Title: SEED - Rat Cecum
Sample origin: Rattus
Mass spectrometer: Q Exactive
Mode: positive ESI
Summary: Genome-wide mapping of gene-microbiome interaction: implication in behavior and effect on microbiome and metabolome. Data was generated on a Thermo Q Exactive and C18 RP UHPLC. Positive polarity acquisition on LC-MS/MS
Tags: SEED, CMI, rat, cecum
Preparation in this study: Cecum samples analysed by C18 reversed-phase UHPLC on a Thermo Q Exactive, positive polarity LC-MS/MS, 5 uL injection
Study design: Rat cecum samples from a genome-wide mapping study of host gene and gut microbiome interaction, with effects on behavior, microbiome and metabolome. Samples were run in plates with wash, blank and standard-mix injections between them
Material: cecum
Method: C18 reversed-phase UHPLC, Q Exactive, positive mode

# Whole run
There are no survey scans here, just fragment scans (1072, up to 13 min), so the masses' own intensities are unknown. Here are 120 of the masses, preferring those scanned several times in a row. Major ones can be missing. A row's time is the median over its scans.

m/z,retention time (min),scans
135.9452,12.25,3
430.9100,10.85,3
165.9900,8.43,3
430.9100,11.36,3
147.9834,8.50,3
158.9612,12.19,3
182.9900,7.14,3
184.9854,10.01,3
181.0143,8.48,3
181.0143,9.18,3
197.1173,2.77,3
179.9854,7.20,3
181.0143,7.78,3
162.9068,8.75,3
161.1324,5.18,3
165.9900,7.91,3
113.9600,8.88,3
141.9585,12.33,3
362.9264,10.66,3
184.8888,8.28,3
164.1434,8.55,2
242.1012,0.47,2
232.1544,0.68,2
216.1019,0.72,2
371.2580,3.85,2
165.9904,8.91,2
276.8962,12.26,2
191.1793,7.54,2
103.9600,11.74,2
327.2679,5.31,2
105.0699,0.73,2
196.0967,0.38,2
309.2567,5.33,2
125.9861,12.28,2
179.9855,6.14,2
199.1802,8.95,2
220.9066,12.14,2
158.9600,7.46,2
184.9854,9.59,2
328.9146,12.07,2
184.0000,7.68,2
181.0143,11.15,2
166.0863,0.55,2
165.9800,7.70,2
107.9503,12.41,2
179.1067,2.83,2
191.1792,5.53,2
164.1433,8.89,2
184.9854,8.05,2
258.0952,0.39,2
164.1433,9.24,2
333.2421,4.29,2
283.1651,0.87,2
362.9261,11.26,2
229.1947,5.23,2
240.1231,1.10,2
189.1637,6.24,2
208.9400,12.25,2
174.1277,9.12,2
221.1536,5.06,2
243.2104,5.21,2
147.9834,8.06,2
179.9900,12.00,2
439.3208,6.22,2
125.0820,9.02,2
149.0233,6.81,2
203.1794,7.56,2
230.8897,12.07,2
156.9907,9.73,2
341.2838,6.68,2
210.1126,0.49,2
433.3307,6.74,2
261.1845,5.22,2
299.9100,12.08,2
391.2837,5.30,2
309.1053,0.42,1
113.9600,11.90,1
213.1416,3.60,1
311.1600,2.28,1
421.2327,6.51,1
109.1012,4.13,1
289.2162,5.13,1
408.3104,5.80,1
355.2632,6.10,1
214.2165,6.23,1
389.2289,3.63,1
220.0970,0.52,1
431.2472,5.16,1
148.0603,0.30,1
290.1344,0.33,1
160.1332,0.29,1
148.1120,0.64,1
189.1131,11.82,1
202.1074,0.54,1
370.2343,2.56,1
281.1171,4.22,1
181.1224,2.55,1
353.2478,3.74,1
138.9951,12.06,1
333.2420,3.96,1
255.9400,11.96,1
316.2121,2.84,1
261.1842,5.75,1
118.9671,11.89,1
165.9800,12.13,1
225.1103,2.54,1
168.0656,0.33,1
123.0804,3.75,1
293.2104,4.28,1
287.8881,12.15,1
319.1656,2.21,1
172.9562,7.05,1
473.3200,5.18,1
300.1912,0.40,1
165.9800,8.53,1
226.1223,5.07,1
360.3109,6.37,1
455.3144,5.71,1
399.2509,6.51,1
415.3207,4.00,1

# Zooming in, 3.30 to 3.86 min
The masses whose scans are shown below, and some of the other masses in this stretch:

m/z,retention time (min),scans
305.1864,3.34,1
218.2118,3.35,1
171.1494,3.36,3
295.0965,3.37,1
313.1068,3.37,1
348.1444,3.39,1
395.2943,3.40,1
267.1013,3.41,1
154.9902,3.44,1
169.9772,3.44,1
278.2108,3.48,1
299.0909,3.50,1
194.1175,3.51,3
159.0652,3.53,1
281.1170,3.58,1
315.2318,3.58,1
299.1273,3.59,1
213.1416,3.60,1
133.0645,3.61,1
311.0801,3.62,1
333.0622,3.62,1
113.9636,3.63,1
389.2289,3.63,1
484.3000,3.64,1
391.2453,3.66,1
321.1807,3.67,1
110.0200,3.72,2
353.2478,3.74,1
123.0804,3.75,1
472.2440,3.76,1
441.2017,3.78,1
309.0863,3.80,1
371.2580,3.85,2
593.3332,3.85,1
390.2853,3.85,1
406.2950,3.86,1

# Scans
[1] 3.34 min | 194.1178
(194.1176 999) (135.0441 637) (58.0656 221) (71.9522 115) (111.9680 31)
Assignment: Likely formula C11H16NO2 ([M]+, ion C11H16NO2+).
Annotated peaks:
58.0656: C3H8N+ (C8H8O2 lost)
135.0441: C8H7O2+ (C3H9N lost)
194.1176: C11H16NO2+ (precursor)
Ranked candidates for C11H16NO2 [M]+:
(4-carboxyphenyl)methyl-trimethylazanium, C[N+](C)(C)Cc1ccc(C(=O)O)cc1 0.48
(3-carboxyphenyl)methyl-trimethylazanium, C[N+](C)(C)Cc1cccc(C(=O)O)c1 0.03
none of these 0.49

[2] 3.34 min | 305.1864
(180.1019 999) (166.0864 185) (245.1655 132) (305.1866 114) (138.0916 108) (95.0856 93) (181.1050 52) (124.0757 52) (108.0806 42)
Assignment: Ion formula C17H25N2O3+; adduct and structure open.
Annotated peaks:
95.0856: C7H11+
108.0806: C7H10N+ (C10H15NO3 lost)
124.0757: C7H10NO+ (C10H15NO2 lost)
138.0916: C8H12NO+ (C9H13NO2 lost)
166.0864: C9H12NO2+ (C8H13NO lost)
180.1019: C10H14NO2+ (C7H11NO lost)
245.1655: C15H21N2O+ (C2H4O2 lost)
305.1866: C17H25N2O3+ (precursor)

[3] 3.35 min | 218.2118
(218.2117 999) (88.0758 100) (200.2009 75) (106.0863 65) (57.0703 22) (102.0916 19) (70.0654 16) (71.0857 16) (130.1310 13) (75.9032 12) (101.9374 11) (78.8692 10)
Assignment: Tentatively 2-[2-hydroxyethyl(octyl)amino]ethanol, CCCCCCCCN(CCO)CCO (C12H27NO2, [M+H]+). Likely class: Organonitrogen compounds.
Annotated peaks:
57.0703: C4H9+ (C8H19NO2 lost)
70.0654: C4H8N+
71.0857: C5H11+ (C7H17NO2 lost)
88.0758: C4H10NO+ (C8H18O lost)
102.0916: C5H12NO+ (C7H16O lost)
106.0863: C4H12NO2+ (C8H16 lost)
200.2009: C12H26NO+ (H2O lost)
218.2117: C12H28NO2+ (precursor)
Ranked candidates:
2-[2-hydroxyethyl(octyl)amino]ethanol, CCCCCCCCN(CCO)CCO as [M+H]+ 0.58
Dodecanoic acid, CCCCCCCCCCCC(=O)O as [M+NH4]+ 0.07
none of these 0.35

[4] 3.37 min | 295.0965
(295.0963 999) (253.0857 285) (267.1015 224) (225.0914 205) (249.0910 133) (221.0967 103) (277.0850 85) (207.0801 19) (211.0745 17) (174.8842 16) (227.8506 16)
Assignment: Ion formula C18H15O4+; adduct and structure open.
Annotated peaks:
207.0801: C15H11O+ (C3H4O3 lost)
211.0745: C14H11O2+ (C4H4O2 lost)
221.0967: C16H13O+ (C2H2O3 lost)
225.0914: C15H13O2+ (C3H2O2 lost)
249.0910: C17H13O2+ (CH2O2 lost)
253.0857: C16H13O3+ (C2H2O lost)
267.1015: C17H15O3+ (CO lost)
277.0850: C18H13O3+ (H2O lost)
295.0963: C18H15O4+ (precursor)

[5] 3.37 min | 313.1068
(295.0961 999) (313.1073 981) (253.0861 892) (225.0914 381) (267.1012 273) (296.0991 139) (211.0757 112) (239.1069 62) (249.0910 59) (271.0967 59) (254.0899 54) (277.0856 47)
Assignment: Likely formula C18H16O5 ([M+H]+, ion C18H17O5+).
Annotated peaks:
211.0757: C14H11O2+ (C4H6O3 lost)
225.0914: C15H13O2+ (C3H4O3 lost)
239.1069: C16H15O2+ (C2H2O3 lost)
249.0910: C17H13O2+ (CH2O2 + H2O lost)
253.0861: C16H13O3+ (C2H4O2 lost)
267.1012: C17H15O3+ (CH2O2 lost)
271.0967: C16H15O4+ (C2H2O lost)
277.0856: C18H13O3+ (2 H2O lost)
295.0961: C18H15O4+ (H2O lost)
313.1073: C18H17O5+ (precursor)

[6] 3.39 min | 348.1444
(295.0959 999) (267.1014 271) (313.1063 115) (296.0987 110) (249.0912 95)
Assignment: Likely formula C18H18O6 ([M+NH4]+, ion C18H22NO6+).
Annotated peaks:
249.0912: C17H13O2+
267.1014: C17H15O3+
295.0959: C18H15O4+ (2 H2O + NH3 lost)
313.1063: C18H17O5+ (H2O + NH3 lost)

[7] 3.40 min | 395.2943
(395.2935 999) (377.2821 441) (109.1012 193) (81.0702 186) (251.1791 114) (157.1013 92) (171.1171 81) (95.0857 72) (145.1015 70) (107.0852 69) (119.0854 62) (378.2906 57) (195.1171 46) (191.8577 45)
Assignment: Ion formula C27H39O2+; adduct and structure open. Likely class: Steroids and steroid derivatives.
Annotated peaks:
81.0702: C6H9+
95.0857: C7H11+
107.0852: C8H11+
109.1012: C8H13+
119.0854: C9H11+
145.1015: C11H13+
157.1013: C12H13+
171.1171: C13H15+
195.1171: C15H15+
251.1791: C19H23+ (C8H16O2 lost)
378.2906: C27H38O+•
395.2935: C27H39O2+ (precursor)
Ranked candidates for C27H42O4 [M+H-2H2O]+:
Cryptogenin, CC(CO)CCC(=O)C(C)C1C(=O)CC2C3CC=C4CC(O)CCC4(C)C3CCC21C 0.17
CC(CO)CCC(=O)C(C)C1CCC2C3CC=C4CC(O)CCC4(C)C3CC(=O)C12C 0.03
none of these 0.80

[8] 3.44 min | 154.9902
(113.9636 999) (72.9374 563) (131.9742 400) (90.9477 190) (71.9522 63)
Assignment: Likely inorganic or metal-containing ion.

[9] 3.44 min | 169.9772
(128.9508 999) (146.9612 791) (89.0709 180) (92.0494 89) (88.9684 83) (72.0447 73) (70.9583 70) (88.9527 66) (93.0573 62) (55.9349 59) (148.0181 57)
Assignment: Likely inorganic or metal-containing ion.

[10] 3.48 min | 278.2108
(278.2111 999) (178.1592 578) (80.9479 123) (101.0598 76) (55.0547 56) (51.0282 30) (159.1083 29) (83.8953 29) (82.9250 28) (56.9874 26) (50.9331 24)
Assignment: Candidate ion formulas, none certain: C17H28NO2+, score 0.59. If right, neutral C17H27NO2, [M+H]+. Under C17H28NO2+: assigned ions: 178.1592 C12H20N+, 101.0598 C5H9O2+, 55.0547 C4H7+.

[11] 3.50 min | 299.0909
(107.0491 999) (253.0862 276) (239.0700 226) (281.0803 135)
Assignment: Ion formula C17H15O5+; adduct and structure open.
Annotated peaks:
107.0491: C7H7O+ (C10H8O4 lost)
239.0700: C15H11O3+ (C2H4O2 lost)
253.0862: C16H13O3+ (CH2O2 lost)
281.0803: C17H13O4+ (H2O lost)

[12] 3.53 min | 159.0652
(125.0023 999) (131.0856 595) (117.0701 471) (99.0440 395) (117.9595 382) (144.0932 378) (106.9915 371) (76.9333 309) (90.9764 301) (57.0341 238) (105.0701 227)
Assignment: Best ion formula, uncertain: C7H11O4+. This scan alone may not settle the call.

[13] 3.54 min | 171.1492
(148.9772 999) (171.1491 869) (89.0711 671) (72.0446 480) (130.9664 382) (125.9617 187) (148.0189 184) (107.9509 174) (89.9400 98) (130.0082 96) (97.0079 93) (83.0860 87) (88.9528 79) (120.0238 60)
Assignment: Best ion formula, uncertain: C9H19N2O+.

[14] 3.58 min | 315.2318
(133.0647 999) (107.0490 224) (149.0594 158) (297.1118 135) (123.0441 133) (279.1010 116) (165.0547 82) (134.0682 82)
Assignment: Ion formula C21H31O2+; adduct and structure open.
Annotated peaks:
107.0490: C7H7O+
123.0441: C7H7O2+ (C14H24 lost)
133.0647: C9H9O+ (C12H22O lost)
149.0594: C9H9O2+ (C12H22 lost)

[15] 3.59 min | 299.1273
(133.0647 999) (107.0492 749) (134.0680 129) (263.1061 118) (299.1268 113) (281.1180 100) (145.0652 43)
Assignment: [M+H]+ of Enterolactone (C18H18O4); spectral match. O=C1OCC(Cc2cccc(O)c2)C1Cc1cccc(O)c1 Isomers are not excluded. (Lignans, neolignans and related compounds / Furanoid lignans).
Annotated peaks:
107.0492: C7H7O+ (C11H12O3 lost)
133.0647: C9H9O+ (C9H10O3 lost)
145.0652: C10H9O+ (C8H10O3 lost)
263.1061: C18H15O2+ (2 H2O lost)
281.1180: C18H17O3+ (H2O lost)
299.1268: C18H19O4+ (precursor)

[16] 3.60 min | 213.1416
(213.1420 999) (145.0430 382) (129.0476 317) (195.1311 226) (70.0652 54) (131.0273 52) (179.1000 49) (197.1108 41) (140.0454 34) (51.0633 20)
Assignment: Likely inorganic or metal-containing ion. This scan alone may not settle the call.

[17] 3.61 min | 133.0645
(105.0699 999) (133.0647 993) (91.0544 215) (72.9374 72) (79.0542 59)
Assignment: Ion formula C9H9O+; adduct and structure open.
Annotated peaks:
79.0542: C6H7+ (C3H2O lost)
91.0544: C7H7+ (C2H2O lost)
105.0699: C8H9+ (CO lost)
133.0647: C9H9O+ (precursor)

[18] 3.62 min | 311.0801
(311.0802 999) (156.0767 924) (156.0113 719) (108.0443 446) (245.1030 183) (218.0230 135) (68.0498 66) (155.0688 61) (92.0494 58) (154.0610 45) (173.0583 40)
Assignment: Sulfadimethoxine, C12H14N4O4S, [M+H]+, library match (level 2). SMILES COc1cc(NS(=O)(=O)c2ccc(N)cc2)nc(OC)n1 Could also be Sulfadoxine (COc1ncnc(NS(=O)(=O)c2ccc(N)cc2)c1OC). (Benzenoids > Benzene and substituted derivatives).
Annotated peaks:
92.0494: C6H6N+
108.0443: C6H6NO+
154.0610: C6H8N3O2+ (C6H7NO2S lost)
156.0113: C6H6NO2S+ (C6H9N3O2 lost)
156.0767: C6H10N3O2+ (C6H5NO2S lost)
218.0230: C6H8N3O4S+ (C6H7N lost)
245.1030: C12H13N4O2+ (H2O2S lost)
311.0802: C12H15N4O4S+ (precursor)

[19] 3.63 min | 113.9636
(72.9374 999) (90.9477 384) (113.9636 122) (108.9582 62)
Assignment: Likely iron adduct ion: FeC2H4NO+.

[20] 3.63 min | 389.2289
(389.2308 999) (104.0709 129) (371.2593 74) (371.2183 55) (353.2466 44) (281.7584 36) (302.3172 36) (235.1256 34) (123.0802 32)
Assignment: Best ion formula, uncertain: C21H34NaO5+. This scan alone may not settle the call.

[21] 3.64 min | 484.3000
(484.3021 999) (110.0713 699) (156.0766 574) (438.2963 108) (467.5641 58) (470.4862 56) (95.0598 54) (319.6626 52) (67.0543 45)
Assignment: Likely formula C24H41N3O7 ([M+H]+, ion C24H42N3O7+). Likely class: Carboxylic acids and derivatives.
Annotated peaks:
67.0543: C5H7+
95.0598: C5H7N2+
110.0713: C5H8N3+
156.0766: C6H10N3O2+
438.2963: C23H40N3O5+ (CH2O2 lost)
484.3021: C24H42N3O7+ (precursor)
Ranked candidates for C24H41N3O7 [M+H]+:
CC(CCCCCCCCCC(=O)NC(Cc1cnc[nH]1)C(=O)O)OC1OC(C)C(O)CC1O (in silico) 0.11
none of these 0.89

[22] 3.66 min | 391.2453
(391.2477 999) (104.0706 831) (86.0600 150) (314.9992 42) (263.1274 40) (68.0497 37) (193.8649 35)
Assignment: Best ion formula, uncertain: C21H36NaO5+. Another ion of the same compound would help confirm this.

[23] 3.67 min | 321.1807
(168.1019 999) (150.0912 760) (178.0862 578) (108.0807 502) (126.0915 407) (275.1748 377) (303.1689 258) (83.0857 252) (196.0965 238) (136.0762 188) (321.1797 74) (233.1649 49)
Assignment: Likely formula C17H24N2O4 ([M+H]+, ion C17H25N2O4+).
Annotated peaks:
83.0857: C6H11+
108.0807: C7H10N+
126.0915: C7H12NO+ (C10H13NO3 lost)
136.0762: C8H10NO+ (C9H15NO3 lost)
150.0912: C9H12NO+ (C8H13NO3 lost)
168.1019: C9H14NO2+ (C8H11NO2 lost)
178.0862: C10H12NO2+ (C7H13NO2 lost)
196.0965: C10H14NO3+ (C7H11NO lost)
233.1649: C14H21N2O+ (C3H4O3 lost)
275.1748: C16H23N2O2+ (CH2O2 lost)
321.1797: C17H25N2O4+ (precursor)

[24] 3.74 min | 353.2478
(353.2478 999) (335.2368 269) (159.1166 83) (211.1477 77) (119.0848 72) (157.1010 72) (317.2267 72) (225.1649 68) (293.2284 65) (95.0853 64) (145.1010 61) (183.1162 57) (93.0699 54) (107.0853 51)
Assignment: Ion formula C24H33O2+; adduct and structure open.
Annotated peaks:
93.0699: C7H9+
95.0853: C7H11+
107.0853: C8H11+
119.0848: C9H11+
145.1010: C11H13+
157.1010: C12H13+ (C12H20O2 lost)
159.1166: C12H15+ (C12H18O2 lost)
183.1162: C14H15+ (C10H18O2 lost)
211.1477: C16H19+ (C8H14O2 lost)
317.2267: C24H29+ (2 H2O lost)
335.2368: C24H31O+ (H2O lost)
353.2478: C24H33O2+ (precursor)

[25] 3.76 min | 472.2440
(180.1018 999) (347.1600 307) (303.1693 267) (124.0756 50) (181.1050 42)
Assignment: Low-mass fragments fit 124.0756 C7H10NO+. Candidate ion formulas, none certain: C25H34N3O6+, score 0.38.

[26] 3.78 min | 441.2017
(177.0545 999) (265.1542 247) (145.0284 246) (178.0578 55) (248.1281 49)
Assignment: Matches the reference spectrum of Diferuloyl putrescine. Formula C24H28N2O6, ion [M+H]+, structure COc1cc(C=CC(=O)NCCCCNC(=O)C=Cc2ccc(O)c(OC)c2)ccc1O.
Annotated peaks:
145.0284: C9H5O2+
177.0545: C10H9O3+ feruloyl acylium
248.1281: C14H18NO3+ (C10H11NO3 lost)
265.1542: C14H21N2O3+ (C10H8O3 lost)

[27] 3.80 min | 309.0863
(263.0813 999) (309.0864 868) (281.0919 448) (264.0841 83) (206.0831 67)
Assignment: Likely Flazin, O=C(O)c1cc2c([nH]c3ccccc32)c(-c2ccc(CO)o2)n1 (C17H12N2O4, [M+H]+).
Annotated peaks:
263.0813: C16H11N2O2+ (CH2O2 lost)
281.0919: C16H13N2O3+ (CO lost)
309.0864: C17H13N2O4+ (precursor)
Ranked candidates for C17H12N2O4 [M+H]+:
Flazin, O=C(O)c1cc2c([nH]c3ccccc32)c(-c2ccc(CO)o2)n1 0.75
none of these 0.25

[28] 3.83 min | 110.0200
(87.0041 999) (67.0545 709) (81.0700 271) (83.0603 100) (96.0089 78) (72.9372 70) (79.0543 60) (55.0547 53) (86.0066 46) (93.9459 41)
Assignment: Likely inorganic or metal-containing ion. This scan alone may not settle the call.

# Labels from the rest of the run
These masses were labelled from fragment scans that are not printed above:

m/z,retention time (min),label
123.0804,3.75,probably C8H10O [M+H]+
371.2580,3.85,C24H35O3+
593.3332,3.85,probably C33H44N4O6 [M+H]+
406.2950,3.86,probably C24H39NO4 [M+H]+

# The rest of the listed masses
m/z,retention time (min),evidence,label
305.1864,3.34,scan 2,C17H25N2O3+
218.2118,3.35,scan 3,"tentatively 2-[2-hydroxyethyl(octyl)amino]ethanol, C12H27NO2 [M+H]+, usually a lab contaminant"
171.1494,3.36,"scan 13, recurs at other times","tentatively C9H19N2O+ (perhaps background, or a peak's tail)"
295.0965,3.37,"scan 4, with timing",probably [M+H-H2O]+ of the molecule that gives 313.1068 (C18H16O5)
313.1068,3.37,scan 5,probably C18H16O5 [M+H]+
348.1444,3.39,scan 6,probably C18H18O6 [M+NH4]+
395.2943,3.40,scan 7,C27H39O2+
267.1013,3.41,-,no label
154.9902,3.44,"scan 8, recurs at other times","probably an inorganic or metal-containing ion (perhaps background, or a peak's tail)"
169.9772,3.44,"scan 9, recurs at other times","probably an inorganic or metal-containing ion (perhaps background, or a peak's tail)"
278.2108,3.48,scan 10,no label
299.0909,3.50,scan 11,C17H15O5+
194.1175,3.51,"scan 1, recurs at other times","probably C11H16NO2 [M]+ (perhaps background, or a peak's tail)"
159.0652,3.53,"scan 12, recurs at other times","tentatively C7H11O4+ (perhaps background, or a peak's tail)"
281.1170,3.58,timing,probably [M+H-H2O]+ of the molecule that gives 299.1273 (putatively Enterolactone)
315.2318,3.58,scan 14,C21H31O2+
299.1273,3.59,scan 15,"putatively Enterolactone, C18H18O4 [M+H]+"
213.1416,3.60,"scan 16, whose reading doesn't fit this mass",no label
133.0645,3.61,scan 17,C9H9O+
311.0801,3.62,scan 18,"putatively Sulfadimethoxine or an isomer, C12H14N4O4S [M+H]+, often an added standard"
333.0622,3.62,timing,"probably [M+Na]+ of the molecule that gives 311.0801 (putatively Sulfadimethoxine or an isomer), often an added standard"
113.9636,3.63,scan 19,probably an iron adduct ion
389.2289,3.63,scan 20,tentatively C21H34NaO5+
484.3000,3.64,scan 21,probably C24H41N3O7 [M+H]+
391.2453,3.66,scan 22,tentatively C21H36NaO5+
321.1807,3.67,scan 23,probably C17H24N2O4 [M+H]+
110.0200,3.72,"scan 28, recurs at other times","probably an inorganic or metal-containing ion (perhaps background, or a peak's tail)"
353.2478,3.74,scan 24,C24H33O2+
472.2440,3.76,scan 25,no label
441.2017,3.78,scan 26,"putatively Diferuloyl putrescine, C24H28N2O6 [M+H]+"
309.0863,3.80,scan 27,"likely Flazin, C17H12N2O4 [M+H]+"
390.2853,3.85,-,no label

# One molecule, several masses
- At 3.37 min, 2 masses probably come from one molecule, C18H16O5: 313.1068 [M+H]+ and 295.0965 [M+H-H2O]+.
- At 3.59 min, 2 masses probably come from one molecule, putatively Enterolactone (C18H18O4): 299.1273 [M+H]+ and 281.1170 [M+H-H2O]+.
- At 3.62 min, 2 masses probably come from one molecule, putatively Sulfadimethoxine or an isomer (C12H14N4O4S), often an added standard: 311.0801 [M+H]+ and 333.0622 [M+Na]+.